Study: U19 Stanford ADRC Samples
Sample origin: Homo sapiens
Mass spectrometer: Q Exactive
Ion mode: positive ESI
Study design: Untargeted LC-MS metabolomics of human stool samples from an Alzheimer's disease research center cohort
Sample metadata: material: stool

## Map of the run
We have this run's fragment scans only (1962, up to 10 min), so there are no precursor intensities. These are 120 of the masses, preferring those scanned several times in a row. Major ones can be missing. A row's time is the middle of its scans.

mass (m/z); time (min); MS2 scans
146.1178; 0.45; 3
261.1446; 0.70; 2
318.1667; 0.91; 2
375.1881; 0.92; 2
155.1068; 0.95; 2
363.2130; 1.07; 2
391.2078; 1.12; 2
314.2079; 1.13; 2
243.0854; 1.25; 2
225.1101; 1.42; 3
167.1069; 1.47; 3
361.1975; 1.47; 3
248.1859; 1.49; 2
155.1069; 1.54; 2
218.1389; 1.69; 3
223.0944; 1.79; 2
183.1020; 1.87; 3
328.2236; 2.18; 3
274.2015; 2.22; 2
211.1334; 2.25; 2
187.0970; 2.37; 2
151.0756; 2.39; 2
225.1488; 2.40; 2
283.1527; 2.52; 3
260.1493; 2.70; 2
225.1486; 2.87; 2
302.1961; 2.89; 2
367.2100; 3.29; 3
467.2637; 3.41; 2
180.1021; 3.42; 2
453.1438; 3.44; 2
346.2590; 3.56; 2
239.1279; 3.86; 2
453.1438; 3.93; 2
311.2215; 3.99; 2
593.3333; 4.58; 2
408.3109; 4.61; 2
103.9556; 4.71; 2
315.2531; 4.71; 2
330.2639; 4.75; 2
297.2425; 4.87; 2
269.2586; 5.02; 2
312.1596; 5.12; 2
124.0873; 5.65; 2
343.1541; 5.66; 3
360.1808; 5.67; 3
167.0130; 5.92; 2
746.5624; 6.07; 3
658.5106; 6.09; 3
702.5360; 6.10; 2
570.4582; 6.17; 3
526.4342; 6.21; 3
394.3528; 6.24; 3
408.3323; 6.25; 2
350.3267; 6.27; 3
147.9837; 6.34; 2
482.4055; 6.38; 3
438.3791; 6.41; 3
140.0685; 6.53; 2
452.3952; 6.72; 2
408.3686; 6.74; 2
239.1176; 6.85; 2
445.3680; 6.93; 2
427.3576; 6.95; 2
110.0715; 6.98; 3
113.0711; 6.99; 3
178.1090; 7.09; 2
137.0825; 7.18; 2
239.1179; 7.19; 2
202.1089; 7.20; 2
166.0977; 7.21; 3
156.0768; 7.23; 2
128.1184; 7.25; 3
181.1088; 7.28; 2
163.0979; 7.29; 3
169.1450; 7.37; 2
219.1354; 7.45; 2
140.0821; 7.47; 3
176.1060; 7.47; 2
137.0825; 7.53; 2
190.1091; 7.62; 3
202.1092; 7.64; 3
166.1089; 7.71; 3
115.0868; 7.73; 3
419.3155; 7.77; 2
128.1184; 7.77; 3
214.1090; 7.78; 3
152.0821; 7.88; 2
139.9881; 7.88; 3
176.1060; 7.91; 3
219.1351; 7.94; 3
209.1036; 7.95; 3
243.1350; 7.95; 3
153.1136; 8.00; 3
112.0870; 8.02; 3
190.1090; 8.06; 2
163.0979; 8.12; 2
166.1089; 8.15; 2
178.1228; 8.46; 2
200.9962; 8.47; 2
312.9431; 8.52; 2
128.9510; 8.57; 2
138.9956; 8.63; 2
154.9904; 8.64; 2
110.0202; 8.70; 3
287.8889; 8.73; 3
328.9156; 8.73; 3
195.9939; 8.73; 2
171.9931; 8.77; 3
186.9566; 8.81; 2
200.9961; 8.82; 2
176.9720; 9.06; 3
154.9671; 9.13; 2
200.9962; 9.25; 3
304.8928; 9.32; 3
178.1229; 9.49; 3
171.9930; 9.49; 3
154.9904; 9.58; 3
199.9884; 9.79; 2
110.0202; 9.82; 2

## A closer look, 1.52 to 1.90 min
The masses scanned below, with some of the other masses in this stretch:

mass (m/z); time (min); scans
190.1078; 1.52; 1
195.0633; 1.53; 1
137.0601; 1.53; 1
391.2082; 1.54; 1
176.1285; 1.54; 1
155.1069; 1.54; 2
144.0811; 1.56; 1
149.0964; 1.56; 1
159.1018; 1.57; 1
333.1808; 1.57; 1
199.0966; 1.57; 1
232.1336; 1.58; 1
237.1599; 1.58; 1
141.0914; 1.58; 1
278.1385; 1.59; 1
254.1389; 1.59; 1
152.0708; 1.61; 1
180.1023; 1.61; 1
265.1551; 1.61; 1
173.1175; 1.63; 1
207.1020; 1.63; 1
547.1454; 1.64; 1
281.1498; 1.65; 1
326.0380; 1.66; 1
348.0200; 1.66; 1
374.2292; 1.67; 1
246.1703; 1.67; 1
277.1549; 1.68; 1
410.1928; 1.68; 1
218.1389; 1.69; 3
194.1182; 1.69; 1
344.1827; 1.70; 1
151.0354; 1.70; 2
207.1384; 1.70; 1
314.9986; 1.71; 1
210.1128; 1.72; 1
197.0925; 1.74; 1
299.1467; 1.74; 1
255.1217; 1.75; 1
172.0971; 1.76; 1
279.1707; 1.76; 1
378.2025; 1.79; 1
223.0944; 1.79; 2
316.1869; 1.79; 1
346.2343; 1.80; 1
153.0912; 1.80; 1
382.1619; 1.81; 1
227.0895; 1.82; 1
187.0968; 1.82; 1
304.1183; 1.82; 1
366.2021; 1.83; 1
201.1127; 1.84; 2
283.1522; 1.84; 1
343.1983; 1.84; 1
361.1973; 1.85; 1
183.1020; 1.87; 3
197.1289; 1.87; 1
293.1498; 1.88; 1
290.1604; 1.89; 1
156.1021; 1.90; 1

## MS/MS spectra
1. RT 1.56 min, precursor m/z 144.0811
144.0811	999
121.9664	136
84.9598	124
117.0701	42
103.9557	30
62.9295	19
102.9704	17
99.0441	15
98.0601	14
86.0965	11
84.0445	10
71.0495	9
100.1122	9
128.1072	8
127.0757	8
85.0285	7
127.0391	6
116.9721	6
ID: Best ion formula, uncertain: C10H10N+. This scan alone may not settle the call.

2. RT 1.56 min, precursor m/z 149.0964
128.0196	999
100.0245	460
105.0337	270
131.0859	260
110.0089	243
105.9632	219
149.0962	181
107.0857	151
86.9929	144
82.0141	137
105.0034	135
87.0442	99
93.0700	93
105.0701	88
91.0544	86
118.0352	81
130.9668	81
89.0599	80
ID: Best ion formula, uncertain: C10H13O+. Much of the strong signal is not assigned to this ion.

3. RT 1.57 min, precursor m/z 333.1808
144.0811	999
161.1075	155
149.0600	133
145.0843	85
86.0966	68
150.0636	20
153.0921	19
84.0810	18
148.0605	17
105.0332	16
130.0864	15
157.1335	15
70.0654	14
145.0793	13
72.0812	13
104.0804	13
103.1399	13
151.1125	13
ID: Best ion formula, uncertain: C18H25N2O4+. Estimated probability 0.65.
Annotated peaks:
m/z 161.1075 C10H13N2+
m/z 149.0600 C9H9O2+
m/z 144.0811 C10H10N+
m/z 86.0966 C5H12N+

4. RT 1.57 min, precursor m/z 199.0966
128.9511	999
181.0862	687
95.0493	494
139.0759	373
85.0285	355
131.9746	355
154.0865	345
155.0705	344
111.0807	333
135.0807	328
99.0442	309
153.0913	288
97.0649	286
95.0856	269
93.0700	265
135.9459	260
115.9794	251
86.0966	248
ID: Neutral losses: H2O to 181.0862, CH2O2 to 153.0913, C2H4O2 to 139.0759, CH2O2 + H2O to 135.0807. Fragments with one fitting formula: 155.0705 C8H11O3+, 154.0865 C8H12NO2+, 153.0913 C9H13O2+, 139.0759 C8H11O2+, 135.0807 C9H11O+, 111.0807 C7H11O+, 99.0442 C5H7O2+, 97.0649 C6H9O+, 95.0856 C7H11+, 95.0493 C6H7O+, 93.0700 C7H9+, 85.0285 C4H5O2+.

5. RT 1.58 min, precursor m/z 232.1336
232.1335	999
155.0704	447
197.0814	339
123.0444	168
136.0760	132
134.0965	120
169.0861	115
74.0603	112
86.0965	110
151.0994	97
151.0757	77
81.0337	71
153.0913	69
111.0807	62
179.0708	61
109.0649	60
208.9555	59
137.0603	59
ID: Best ion formula, uncertain: C14H18NO2+. This spectrum alone may not be enough to confirm it. Estimated probability 0.80.
Annotated peaks:
m/z 232.1335 C14H18NO2+ precursor
m/z 153.0913 C9H13O2+
m/z 151.0994 C9H13NO+•
m/z 151.0757 C9H11O2+
m/z 137.0603 C8H9O2+
m/z 136.0760 C8H10NO+
m/z 134.0965 C9H12N+
m/z 123.0444 C7H7O2+
m/z 111.0807 C7H11O+
m/z 109.0649 C7H9O+
m/z 86.0965 C5H12N+
m/z 81.0337 C5H5O+
m/z 74.0603 C3H8NO+

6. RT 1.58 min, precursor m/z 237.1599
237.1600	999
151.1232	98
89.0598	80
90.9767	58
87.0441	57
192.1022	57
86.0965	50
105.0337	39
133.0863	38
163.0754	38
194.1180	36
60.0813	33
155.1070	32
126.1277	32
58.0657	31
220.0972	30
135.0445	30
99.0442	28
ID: Best ion formula, uncertain: C13H21N2O2+. This scan alone may not settle the call. Estimated probability 0.82.
Annotated peaks:
m/z 237.1600 C13H21N2O2+ precursor
m/z 194.1180 C11H16NO2+
m/z 192.1022 C11H14NO2+
m/z 163.0754 C10H11O2+
m/z 155.1070 C9H15O2+
m/z 151.1232 C9H15N2+
m/z 135.0445 C8H7O2+
m/z 126.1277 C8H16N+
m/z 105.0337 C7H5O+
m/z 99.0442 C5H7O2+
m/z 87.0441 C4H7O2+
m/z 86.0965 C5H12N+
m/z 60.0813 C3H10N+
m/z 58.0657 C3H8N+

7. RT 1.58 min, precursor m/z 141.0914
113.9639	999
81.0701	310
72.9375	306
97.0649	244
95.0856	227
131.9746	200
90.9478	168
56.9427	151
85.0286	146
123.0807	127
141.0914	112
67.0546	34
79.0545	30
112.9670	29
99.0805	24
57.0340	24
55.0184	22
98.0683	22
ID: Ion C8H13O2+, likely [M+H]+ of C8H12O2; structure open. Much of the strong signal is not assigned to this ion.

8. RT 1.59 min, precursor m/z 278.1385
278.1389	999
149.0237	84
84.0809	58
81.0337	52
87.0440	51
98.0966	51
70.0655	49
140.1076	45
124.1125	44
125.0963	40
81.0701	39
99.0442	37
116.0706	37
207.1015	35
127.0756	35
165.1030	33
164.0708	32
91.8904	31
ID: Best ion formula, uncertain: C15H20NO4+. Estimated probability 0.61.
Annotated peaks:
m/z 278.1389 C15H20NO4+ precursor
m/z 207.1015 C12H15O3+
m/z 164.0708 C9H10NO2+
m/z 149.0237 C8H5O3+
m/z 140.1076 C8H14NO+
m/z 127.0756 C7H11O2+
m/z 125.0963 C8H13O+
m/z 124.1125 C8H14N+
m/z 116.0706 C5H10NO2+
m/z 99.0442 C5H7O2+
m/z 98.0966 C6H12N+
m/z 87.0440 C4H7O2+
m/z 84.0809 C5H10N+
m/z 81.0701 C6H9+
m/z 81.0337 C5H5O+
m/z 70.0655 C4H8N+

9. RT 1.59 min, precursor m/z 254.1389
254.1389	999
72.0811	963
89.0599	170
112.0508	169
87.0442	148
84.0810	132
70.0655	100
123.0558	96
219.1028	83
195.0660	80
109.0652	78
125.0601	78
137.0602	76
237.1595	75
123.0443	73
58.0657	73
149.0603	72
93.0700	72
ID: Ion C13H20NO4+, likely [M+H]+ of C13H19NO4; structure open. Estimated probability 0.77.
Annotated peaks:
m/z 254.1389 C13H20NO4+ precursor
m/z 219.1028 C13H15O3+
m/z 195.0660 C10H11O4+
m/z 149.0603 C9H9O2+
m/z 137.0602 C8H9O2+
m/z 125.0601 C7H9O2+
m/z 123.0443 C7H7O2+
m/z 109.0652 C7H9O+
m/z 93.0700 C7H9+
m/z 89.0599 C4H9O2+
m/z 87.0442 C4H7O2+
m/z 84.0810 C5H10N+
m/z 72.0811 C4H10N+
m/z 70.0655 C4H8N+
m/z 58.0657 C3H8N+
Candidates for C13H19NO4 [M+H]+, with the chance of each:
2-(dimethylamino)ethyl 2-(4-methoxyphenoxy)acetate, COc1ccc(OCC(=O)OCCN(C)C)cc1 (0.15)
2-(dimethylamino)ethyl 2-(2-methoxyphenoxy)acetate, COc1ccccc1OCC(=O)OCCN(C)C (0.03)
something else (0.82)

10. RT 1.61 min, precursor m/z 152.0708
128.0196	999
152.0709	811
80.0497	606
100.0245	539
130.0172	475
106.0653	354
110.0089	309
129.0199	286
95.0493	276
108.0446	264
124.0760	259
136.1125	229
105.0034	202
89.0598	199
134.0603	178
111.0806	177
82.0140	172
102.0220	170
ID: The ion is C8H10NO2+. Possibly formed in the source. Much of the strong signal is not assigned to this ion.

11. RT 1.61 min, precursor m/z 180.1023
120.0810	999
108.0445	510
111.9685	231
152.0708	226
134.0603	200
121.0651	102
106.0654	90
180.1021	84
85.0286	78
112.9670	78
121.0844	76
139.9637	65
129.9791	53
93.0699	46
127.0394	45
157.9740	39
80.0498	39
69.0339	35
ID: [M+H]+ of C10H13NO2: Methyl l-phenylalaninate, COC(=O)C(N)Cc1ccccc1. Estimated probability 0.91. Likely class: Carboxylic acids and derivatives.
Annotated peaks:
m/z 180.1021 C10H14NO2+ precursor
m/z 152.0708 C8H10NO2+
m/z 134.0603 C8H8NO+
m/z 121.0651 C8H9O+
m/z 120.0810 C8H10N+ phenylalanine immonium
m/z 108.0445 C6H6NO+
m/z 106.0654 C7H8N+
m/z 93.0699 C7H9+ from *Cc1ccccc1
m/z 85.0286 C4H5O2+
Candidates for C10H13NO2 [M+H]+, with the chance of each:
Methyl l-phenylalaninate, COC(=O)C(N)Cc1ccccc1 (0.91)
something else (0.09)

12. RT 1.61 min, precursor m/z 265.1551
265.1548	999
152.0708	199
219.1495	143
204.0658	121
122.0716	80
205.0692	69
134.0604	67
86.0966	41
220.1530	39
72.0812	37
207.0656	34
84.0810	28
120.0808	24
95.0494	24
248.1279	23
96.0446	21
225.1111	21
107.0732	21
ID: The ion is C14H21N2O3+. Estimated probability 0.97.
Annotated peaks:
m/z 265.1548 C14H21N2O3+ precursor
m/z 248.1279 C14H18NO3+
m/z 219.1495 C13H19N2O+
m/z 152.0708 C8H10NO2+
m/z 134.0604 C8H8NO+
m/z 120.0808 C8H10N+
m/z 107.0732 C7H9N+•
m/z 96.0446 C5H6NO+
m/z 95.0494 C6H7O+
m/z 86.0966 C5H12N+
m/z 84.0810 C5H10N+
m/z 72.0812 C4H10N+

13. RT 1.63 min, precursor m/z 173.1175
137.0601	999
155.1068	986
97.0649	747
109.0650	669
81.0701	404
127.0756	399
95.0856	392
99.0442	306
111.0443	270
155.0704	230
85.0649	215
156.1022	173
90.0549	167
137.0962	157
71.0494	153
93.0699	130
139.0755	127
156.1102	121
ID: Ion C9H17O3+, likely [M+H]+ of C9H16O3; structure open. Estimated probability 0.95.
Annotated peaks:
m/z 155.1068 C9H15O2+
m/z 139.0755 C8H11O2+
m/z 137.0962 C9H13O+
m/z 127.0756 C7H11O2+
m/z 111.0443 C6H7O2+
m/z 109.0650 C7H9O+
m/z 99.0442 C5H7O2+
m/z 97.0649 C6H9O+
m/z 95.0856 C7H11+
m/z 93.0699 C7H9+
m/z 85.0649 C5H9O+
m/z 81.0701 C6H9+
m/z 71.0494 C4H7O+

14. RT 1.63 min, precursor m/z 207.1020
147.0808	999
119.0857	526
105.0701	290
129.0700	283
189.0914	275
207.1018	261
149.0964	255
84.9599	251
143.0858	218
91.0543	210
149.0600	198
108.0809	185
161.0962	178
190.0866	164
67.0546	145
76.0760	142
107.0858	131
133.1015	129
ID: The ion is C12H15O3+. Estimated probability 0.99.
Annotated peaks:
m/z 207.1018 C12H15O3+ precursor
m/z 189.0914 C12H13O2+
m/z 161.0962 C11H13O+
m/z 149.0964 C10H13O+
m/z 149.0600 C9H9O2+
m/z 147.0808 C10H11O+
m/z 143.0858 C11H11+
m/z 133.1015 C10H13+
m/z 129.0700 C10H9+
m/z 119.0857 C9H11+
m/z 107.0858 C8H11+
m/z 105.0701 C8H9+
m/z 91.0543 C7H7+
m/z 67.0546 C5H7+

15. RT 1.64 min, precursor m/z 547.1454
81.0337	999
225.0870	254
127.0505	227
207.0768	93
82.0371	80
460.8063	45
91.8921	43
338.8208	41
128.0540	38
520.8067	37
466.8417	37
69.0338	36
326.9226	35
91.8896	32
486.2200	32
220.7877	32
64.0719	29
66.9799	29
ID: Fragments with one fitting formula: 127.0505 C5H7N2O2+, 81.0337 C5H5O+.

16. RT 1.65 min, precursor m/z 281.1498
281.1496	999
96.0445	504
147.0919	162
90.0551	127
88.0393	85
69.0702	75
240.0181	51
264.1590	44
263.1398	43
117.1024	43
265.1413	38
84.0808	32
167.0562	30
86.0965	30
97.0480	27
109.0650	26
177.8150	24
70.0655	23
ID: Best ion formula, uncertain: C14H21N2O4+. Estimated probability 0.60.
Annotated peaks:
m/z 281.1496 C14H21N2O4+ precursor
m/z 263.1398 C14H19N2O3+
m/z 147.0919 C9H11N2+
m/z 117.1024 C5H13N2O+
m/z 109.0650 C7H9O+
m/z 96.0445 C5H6NO+
m/z 90.0551 C3H8NO2+
m/z 88.0393 C3H6NO2+
m/z 86.0965 C5H12N+
m/z 84.0808 C5H10N+
m/z 70.0655 C4H8N+
m/z 69.0702 C5H9+

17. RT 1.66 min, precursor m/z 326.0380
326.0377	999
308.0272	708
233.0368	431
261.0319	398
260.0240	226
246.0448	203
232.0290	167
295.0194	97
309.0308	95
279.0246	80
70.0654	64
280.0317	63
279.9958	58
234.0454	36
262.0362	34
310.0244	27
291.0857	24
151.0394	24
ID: [M+H]+ of C11H11N5O3S2, probably Urothion, CSc1c(C(O)CO)sc2nc3nc(N)[nH]c(=O)c3nc12. Estimated probability 0.77. Likely class: Pteridines and derivatives.
Annotated peaks:
m/z 326.0377 C11H12N5O3S2+ precursor
m/z 308.0272 C11H10N5O2S2+
m/z 295.0194 C10H9N5O2S2+•
m/z 280.0317 C10H10N5OS2+
m/z 279.9958 C9H6N5O2S2+
m/z 279.0246 C10H9N5OS2+•
m/z 261.0319 C10H7N5O2S+•
m/z 260.0240 C10H6N5O2S+
m/z 246.0448 C10H8N5OS+
m/z 234.0454 C9H8N5OS+
m/z 233.0368 C9H7N5OS+•
m/z 232.0290 C9H6N5OS+
m/z 70.0654 C4H8N+
Candidates for C11H11N5O3S2 [M+H]+, with the chance of each:
Urothion, CSc1c(C(O)CO)sc2nc3nc(N)[nH]c(=O)c3nc12 (0.77)
something else (0.23)

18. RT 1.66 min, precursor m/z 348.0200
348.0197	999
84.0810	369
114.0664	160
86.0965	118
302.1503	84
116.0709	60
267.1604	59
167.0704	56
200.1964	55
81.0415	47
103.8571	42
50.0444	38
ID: Appears at about the same time as scan 17, and together they fit one molecule, C11H11N5O3S2, as [M+H]+ there and [M+Na]+ here. So this ion is probably C11H11N5NaO3S2+.

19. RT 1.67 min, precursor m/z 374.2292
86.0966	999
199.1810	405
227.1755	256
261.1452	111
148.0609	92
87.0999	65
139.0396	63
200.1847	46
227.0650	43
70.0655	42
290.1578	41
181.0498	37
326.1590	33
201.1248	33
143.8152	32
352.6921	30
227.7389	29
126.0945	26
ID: Tentatively Ile-Ile-Glu, CCC(C)C(N)C(=O)NC(C(=O)NC(CCC(=O)O)C(=O)O)C(C)CC or a related isomer (C17H31N3O6, [M+H]+). Estimated probability 0.51.
Annotated peaks:
m/z 261.1452 C11H21N2O5+
m/z 227.1755 C12H23N2O2+
m/z 199.1810 C11H23N2O+
m/z 148.0609 C5H10NO4+
m/z 139.0396 C7H7O3+
m/z 86.0966 C5H12N+
m/z 70.0655 C4H8N+
Candidates for C17H31N3O6 [M+H]+, with the chance of each:
Ile-Ile-Glu, CCC(C)C(N)C(=O)NC(C(=O)NC(CCC(=O)O)C(=O)O)C(C)CC (0.16)
Leu-Leu-Glu, CC(C)CC(N)C(=O)NC(CC(C)C)C(=O)NC(CCC(=O)O)C(=O)O (0.10)
Ile-Leu-Glu, CCC(C)C(N)C(=O)NC(CC(C)C)C(=O)NC(CCC(=O)O)C(=O)O (0.07)
Leu-Ile-Glu, CCC(C)C(NC(=O)C(N)CC(C)C)C(=O)NC(CCC(=O)O)C(=O)O (0.05)
something else (0.62)

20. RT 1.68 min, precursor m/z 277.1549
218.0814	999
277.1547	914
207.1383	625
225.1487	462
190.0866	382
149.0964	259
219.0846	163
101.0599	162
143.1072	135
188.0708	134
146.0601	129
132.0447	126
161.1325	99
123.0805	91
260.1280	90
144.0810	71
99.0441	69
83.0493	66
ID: Best ion formula, uncertain: C15H21N2O3+. Estimated probability 0.59.
Annotated peaks:
m/z 277.1547 C15H21N2O3+ precursor
m/z 260.1280 C15H18NO3+
m/z 218.0814 C12H12NO3+
m/z 207.1383 C13H19O2+
m/z 190.0866 C11H12NO2+
m/z 188.0708 C11H10NO2+
m/z 161.1325 C12H17+
m/z 149.0964 C10H13O+
m/z 146.0601 C9H8NO+
m/z 144.0810 C10H10N+
m/z 143.1072 C8H15O2+
m/z 132.0447 C8H6NO+
m/z 123.0805 C8H11O+
m/z 101.0599 C5H9O2+
m/z 99.0441 C5H7O2+
m/z 83.0493 C5H7O+
Candidates for C15H21N2O3 [M]+, with the chance of each:
C[N+](C)(C)CCOC(=O)Cc1c[nH]c2ccc(O)cc12 (in silico) (0.09)
C[N+](C)(C)CCOC(=O)CC1C(=O)Nc2ccccc21 (in silico) (0.04)
something else (0.87)

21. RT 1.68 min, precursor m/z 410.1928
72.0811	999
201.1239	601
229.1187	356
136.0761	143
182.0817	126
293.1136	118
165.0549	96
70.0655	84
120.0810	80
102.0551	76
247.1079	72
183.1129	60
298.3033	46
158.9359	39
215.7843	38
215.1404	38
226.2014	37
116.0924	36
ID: Ion C19H28N3O7+, likely [M+H]+ of C19H27N3O7; structure open. Estimated probability 0.99. Likely class: Polypeptides.
Annotated peaks:
m/z 293.1136 C14H17N2O5+
m/z 247.1079 C13H15N2O3+
m/z 229.1187 C10H17N2O4+
m/z 201.1239 C9H17N2O3+
m/z 183.1129 C9H15N2O2+
m/z 182.0817 C9H12NO3+
m/z 165.0549 C9H9O3+
m/z 136.0761 C8H10NO+
m/z 120.0810 C8H10N+
m/z 102.0551 C4H8NO2+
m/z 72.0811 C4H10N+
m/z 70.0655 C4H8N+
Candidates for C19H27N3O7 [M+H]+, with the chance of each:
Val-Glu-Tyr, CC(C)C(N)C(=O)NC(CCC(=O)O)C(=O)NC(Cc1ccc(O)cc1)C(=O)O (0.44)
Glu-Val-Tyr, CC(C)C(NC(=O)C(N)CCC(=O)O)C(=O)NC(Cc1ccc(O)cc1)C(=O)O (0.05)
something else (0.51)

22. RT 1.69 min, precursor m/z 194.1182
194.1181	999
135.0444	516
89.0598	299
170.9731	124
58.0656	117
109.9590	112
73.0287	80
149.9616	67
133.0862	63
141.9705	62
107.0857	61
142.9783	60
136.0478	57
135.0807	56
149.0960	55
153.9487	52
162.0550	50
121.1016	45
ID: Best ion formula, uncertain: C11H16NO2+. Estimated probability 0.66.
Annotated peaks:
m/z 194.1181 C11H16NO2+ precursor
m/z 149.0960 C10H13O+
m/z 135.0807 C9H11O+
m/z 135.0444 C8H7O2+
m/z 121.1016 C9H13+
m/z 107.0857 C8H11+
m/z 73.0287 C3H5O2+
m/z 58.0656 C3H8N+
Candidates for C11H16NO2 [M]+, with the chance of each:
(3-carboxyphenyl)methyl-trimethylazanium, C[N+](C)(C)Cc1cccc(C(=O)O)c1 (0.29)
(4-carboxyphenyl)methyl-trimethylazanium, C[N+](C)(C)Cc1ccc(C(=O)O)cc1 (0.05)
something else (0.66)

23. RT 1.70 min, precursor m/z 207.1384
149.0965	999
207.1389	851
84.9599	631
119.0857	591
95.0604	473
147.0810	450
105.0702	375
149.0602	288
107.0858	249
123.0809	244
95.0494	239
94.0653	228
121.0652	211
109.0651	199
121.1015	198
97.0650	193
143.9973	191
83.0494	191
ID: Best ion formula, uncertain: C13H19O2+. Estimated probability 0.86.
Annotated peaks:
m/z 207.1389 C13H19O2+ precursor
m/z 149.0965 C10H13O+
m/z 149.0602 C9H9O2+
m/z 147.0810 C10H11O+
m/z 123.0809 C8H11O+
m/z 121.1015 C9H13+
m/z 121.0652 C8H9O+
m/z 119.0857 C9H11+
m/z 109.0651 C7H9O+
m/z 107.0858 C8H11+
m/z 105.0702 C8H9+
m/z 97.0650 C6H9O+
m/z 95.0494 C6H7O+
m/z 83.0494 C5H7O+
Candidates for C13H18O2 [M+H]+, with the chance of each:
CC1=CCC2(O1)C(C)=CC(=O)CC2(C)C (0.25)
something else (0.75)

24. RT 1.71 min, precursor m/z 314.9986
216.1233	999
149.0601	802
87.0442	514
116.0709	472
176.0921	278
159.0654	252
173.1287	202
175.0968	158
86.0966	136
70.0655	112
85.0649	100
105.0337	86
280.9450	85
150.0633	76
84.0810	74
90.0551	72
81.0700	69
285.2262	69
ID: Fragments with one fitting formula: 90.0551 C3H8NO2+, 87.0442 C4H7O2+, 86.0966 C5H12N+, 85.0649 C5H9O+, 84.0810 C5H10N+, 81.0700 C6H9+, 70.0655 C4H8N+.

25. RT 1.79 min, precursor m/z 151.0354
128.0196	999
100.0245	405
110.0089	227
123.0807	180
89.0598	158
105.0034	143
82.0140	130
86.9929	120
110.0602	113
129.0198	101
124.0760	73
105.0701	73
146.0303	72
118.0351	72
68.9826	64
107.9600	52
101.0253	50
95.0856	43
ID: Likely magnesium adduct ion: MgC5H7N2O2+. Estimated probability 0.79.

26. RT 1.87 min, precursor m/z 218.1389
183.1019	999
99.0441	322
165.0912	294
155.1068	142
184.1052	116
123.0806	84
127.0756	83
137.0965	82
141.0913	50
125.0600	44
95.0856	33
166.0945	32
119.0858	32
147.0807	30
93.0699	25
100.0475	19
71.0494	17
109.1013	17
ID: Ion C10H20NO4+, likely [M+NH4]+ of C10H16O4; structure open. Estimated probability 0.99.
Annotated peaks:
m/z 183.1019 C10H15O3+
m/z 165.0912 C10H13O2+
m/z 155.1068 C9H15O2+
m/z 141.0913 C8H13O2+
m/z 137.0965 C9H13O+
m/z 127.0756 C7H11O2+
m/z 125.0600 C7H9O2+
m/z 123.0806 C8H11O+
m/z 99.0441 C5H7O2+
Candidates for C10H16O4 [M+NH4]+, with the chance of each:
6,9-dioxo-decanoic acid, CC(=O)CCC(=O)CCCCC(=O)O (0.18)
something else (0.82)

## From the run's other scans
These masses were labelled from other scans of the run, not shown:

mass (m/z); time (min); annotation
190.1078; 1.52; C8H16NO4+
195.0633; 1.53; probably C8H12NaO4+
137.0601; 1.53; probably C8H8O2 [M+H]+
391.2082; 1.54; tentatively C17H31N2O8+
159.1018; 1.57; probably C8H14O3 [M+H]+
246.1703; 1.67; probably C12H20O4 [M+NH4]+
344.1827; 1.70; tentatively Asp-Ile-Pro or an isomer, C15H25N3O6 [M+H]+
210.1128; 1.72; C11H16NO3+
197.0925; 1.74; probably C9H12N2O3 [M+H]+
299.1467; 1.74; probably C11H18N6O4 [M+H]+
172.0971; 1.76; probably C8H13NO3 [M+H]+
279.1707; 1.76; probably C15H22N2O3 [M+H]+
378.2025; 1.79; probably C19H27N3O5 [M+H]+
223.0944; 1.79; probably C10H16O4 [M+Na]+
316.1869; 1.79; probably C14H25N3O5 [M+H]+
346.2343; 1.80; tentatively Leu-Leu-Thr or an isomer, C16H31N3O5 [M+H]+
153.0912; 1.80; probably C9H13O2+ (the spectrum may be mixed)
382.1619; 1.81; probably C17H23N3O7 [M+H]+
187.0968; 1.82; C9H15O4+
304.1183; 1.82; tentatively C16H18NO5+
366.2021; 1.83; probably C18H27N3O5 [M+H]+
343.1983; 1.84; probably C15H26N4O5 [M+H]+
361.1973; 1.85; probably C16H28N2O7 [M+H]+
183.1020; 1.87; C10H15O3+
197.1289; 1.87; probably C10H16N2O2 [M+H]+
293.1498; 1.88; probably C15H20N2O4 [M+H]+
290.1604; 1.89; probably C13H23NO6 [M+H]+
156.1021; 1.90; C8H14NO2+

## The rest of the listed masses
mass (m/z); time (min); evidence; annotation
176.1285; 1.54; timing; probably [M+NH4]+ of the molecule that gives 159.1018 (C8H14O3)
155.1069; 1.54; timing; probably [M+H-H2O]+ of the molecule that gives 173.1175 (C9H16O3)
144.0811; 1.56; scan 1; tentatively C10H10N+
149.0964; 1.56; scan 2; tentatively C10H13O+ (the spectrum may be mixed)
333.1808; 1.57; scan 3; tentatively C18H25N2O4+
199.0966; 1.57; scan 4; unassigned
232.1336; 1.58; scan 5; tentatively C14H18NO2+
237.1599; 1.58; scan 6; tentatively C13H21N2O2+
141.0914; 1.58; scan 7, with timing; probably [M+H-H2O]+ of the molecule that gives 159.1018 (C8H14O3)
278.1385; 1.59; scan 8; tentatively C15H20NO4+
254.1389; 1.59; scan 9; probably C13H19NO4 [M+H]+
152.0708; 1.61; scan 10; probably C8H10NO2+ (the spectrum may be mixed)
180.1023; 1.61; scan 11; Methyl l-phenylalaninate, C10H13NO2 [M+H]+
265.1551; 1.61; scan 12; C14H21N2O3+
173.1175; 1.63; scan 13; probably C9H16O3 [M+H]+
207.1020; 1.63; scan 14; C12H15O3+
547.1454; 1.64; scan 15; unassigned
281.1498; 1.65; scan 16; tentatively C14H21N2O4+
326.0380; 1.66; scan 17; likely Urothion, C11H11N5O3S2 [M+H]+
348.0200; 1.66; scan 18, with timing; probably [M+Na]+ of the molecule that gives 326.0380 (likely Urothion)
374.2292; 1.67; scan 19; tentatively Ile-Ile-Glu or an isomer, C17H31N3O6 [M+H]+
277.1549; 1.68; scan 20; tentatively C15H21N2O3+
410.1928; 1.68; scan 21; probably C19H27N3O7 [M+H]+
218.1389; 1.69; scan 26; probably C10H16O4 [M+NH4]+
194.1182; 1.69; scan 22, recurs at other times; tentatively C11H16NO2+ (perhaps background, or a peak's tail)
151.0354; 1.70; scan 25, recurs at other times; probably a magnesium adduct ion (perhaps background, or a peak's tail)
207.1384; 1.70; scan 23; tentatively C13H19O2+
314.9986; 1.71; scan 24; unassigned
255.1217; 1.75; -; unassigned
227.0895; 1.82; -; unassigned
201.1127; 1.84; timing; probably [M+H]+ of the molecule that gives 223.0944 (C10H16O4)
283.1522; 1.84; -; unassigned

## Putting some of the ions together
- At 1.57 min, 3 masses probably come from one molecule, C8H14O3: 159.1018 [M+H]+, 176.1285 [M+NH4]+ and 141.0914 [M+H-H2O]+.
- At 1.63 min, 2 masses probably come from one molecule, C9H16O3: 173.1175 [M+H]+ and 155.1069 [M+H-H2O]+.
- At 1.66 min, 2 masses probably come from one molecule, likely Urothion (C11H11N5O3S2): 326.0380 [M+H]+ and 348.0200 [M+Na]+.
- At 1.79 min, 2 masses probably come from one molecule, C10H16O4: 223.0944 [M+Na]+ and 201.1127 [M+H]+.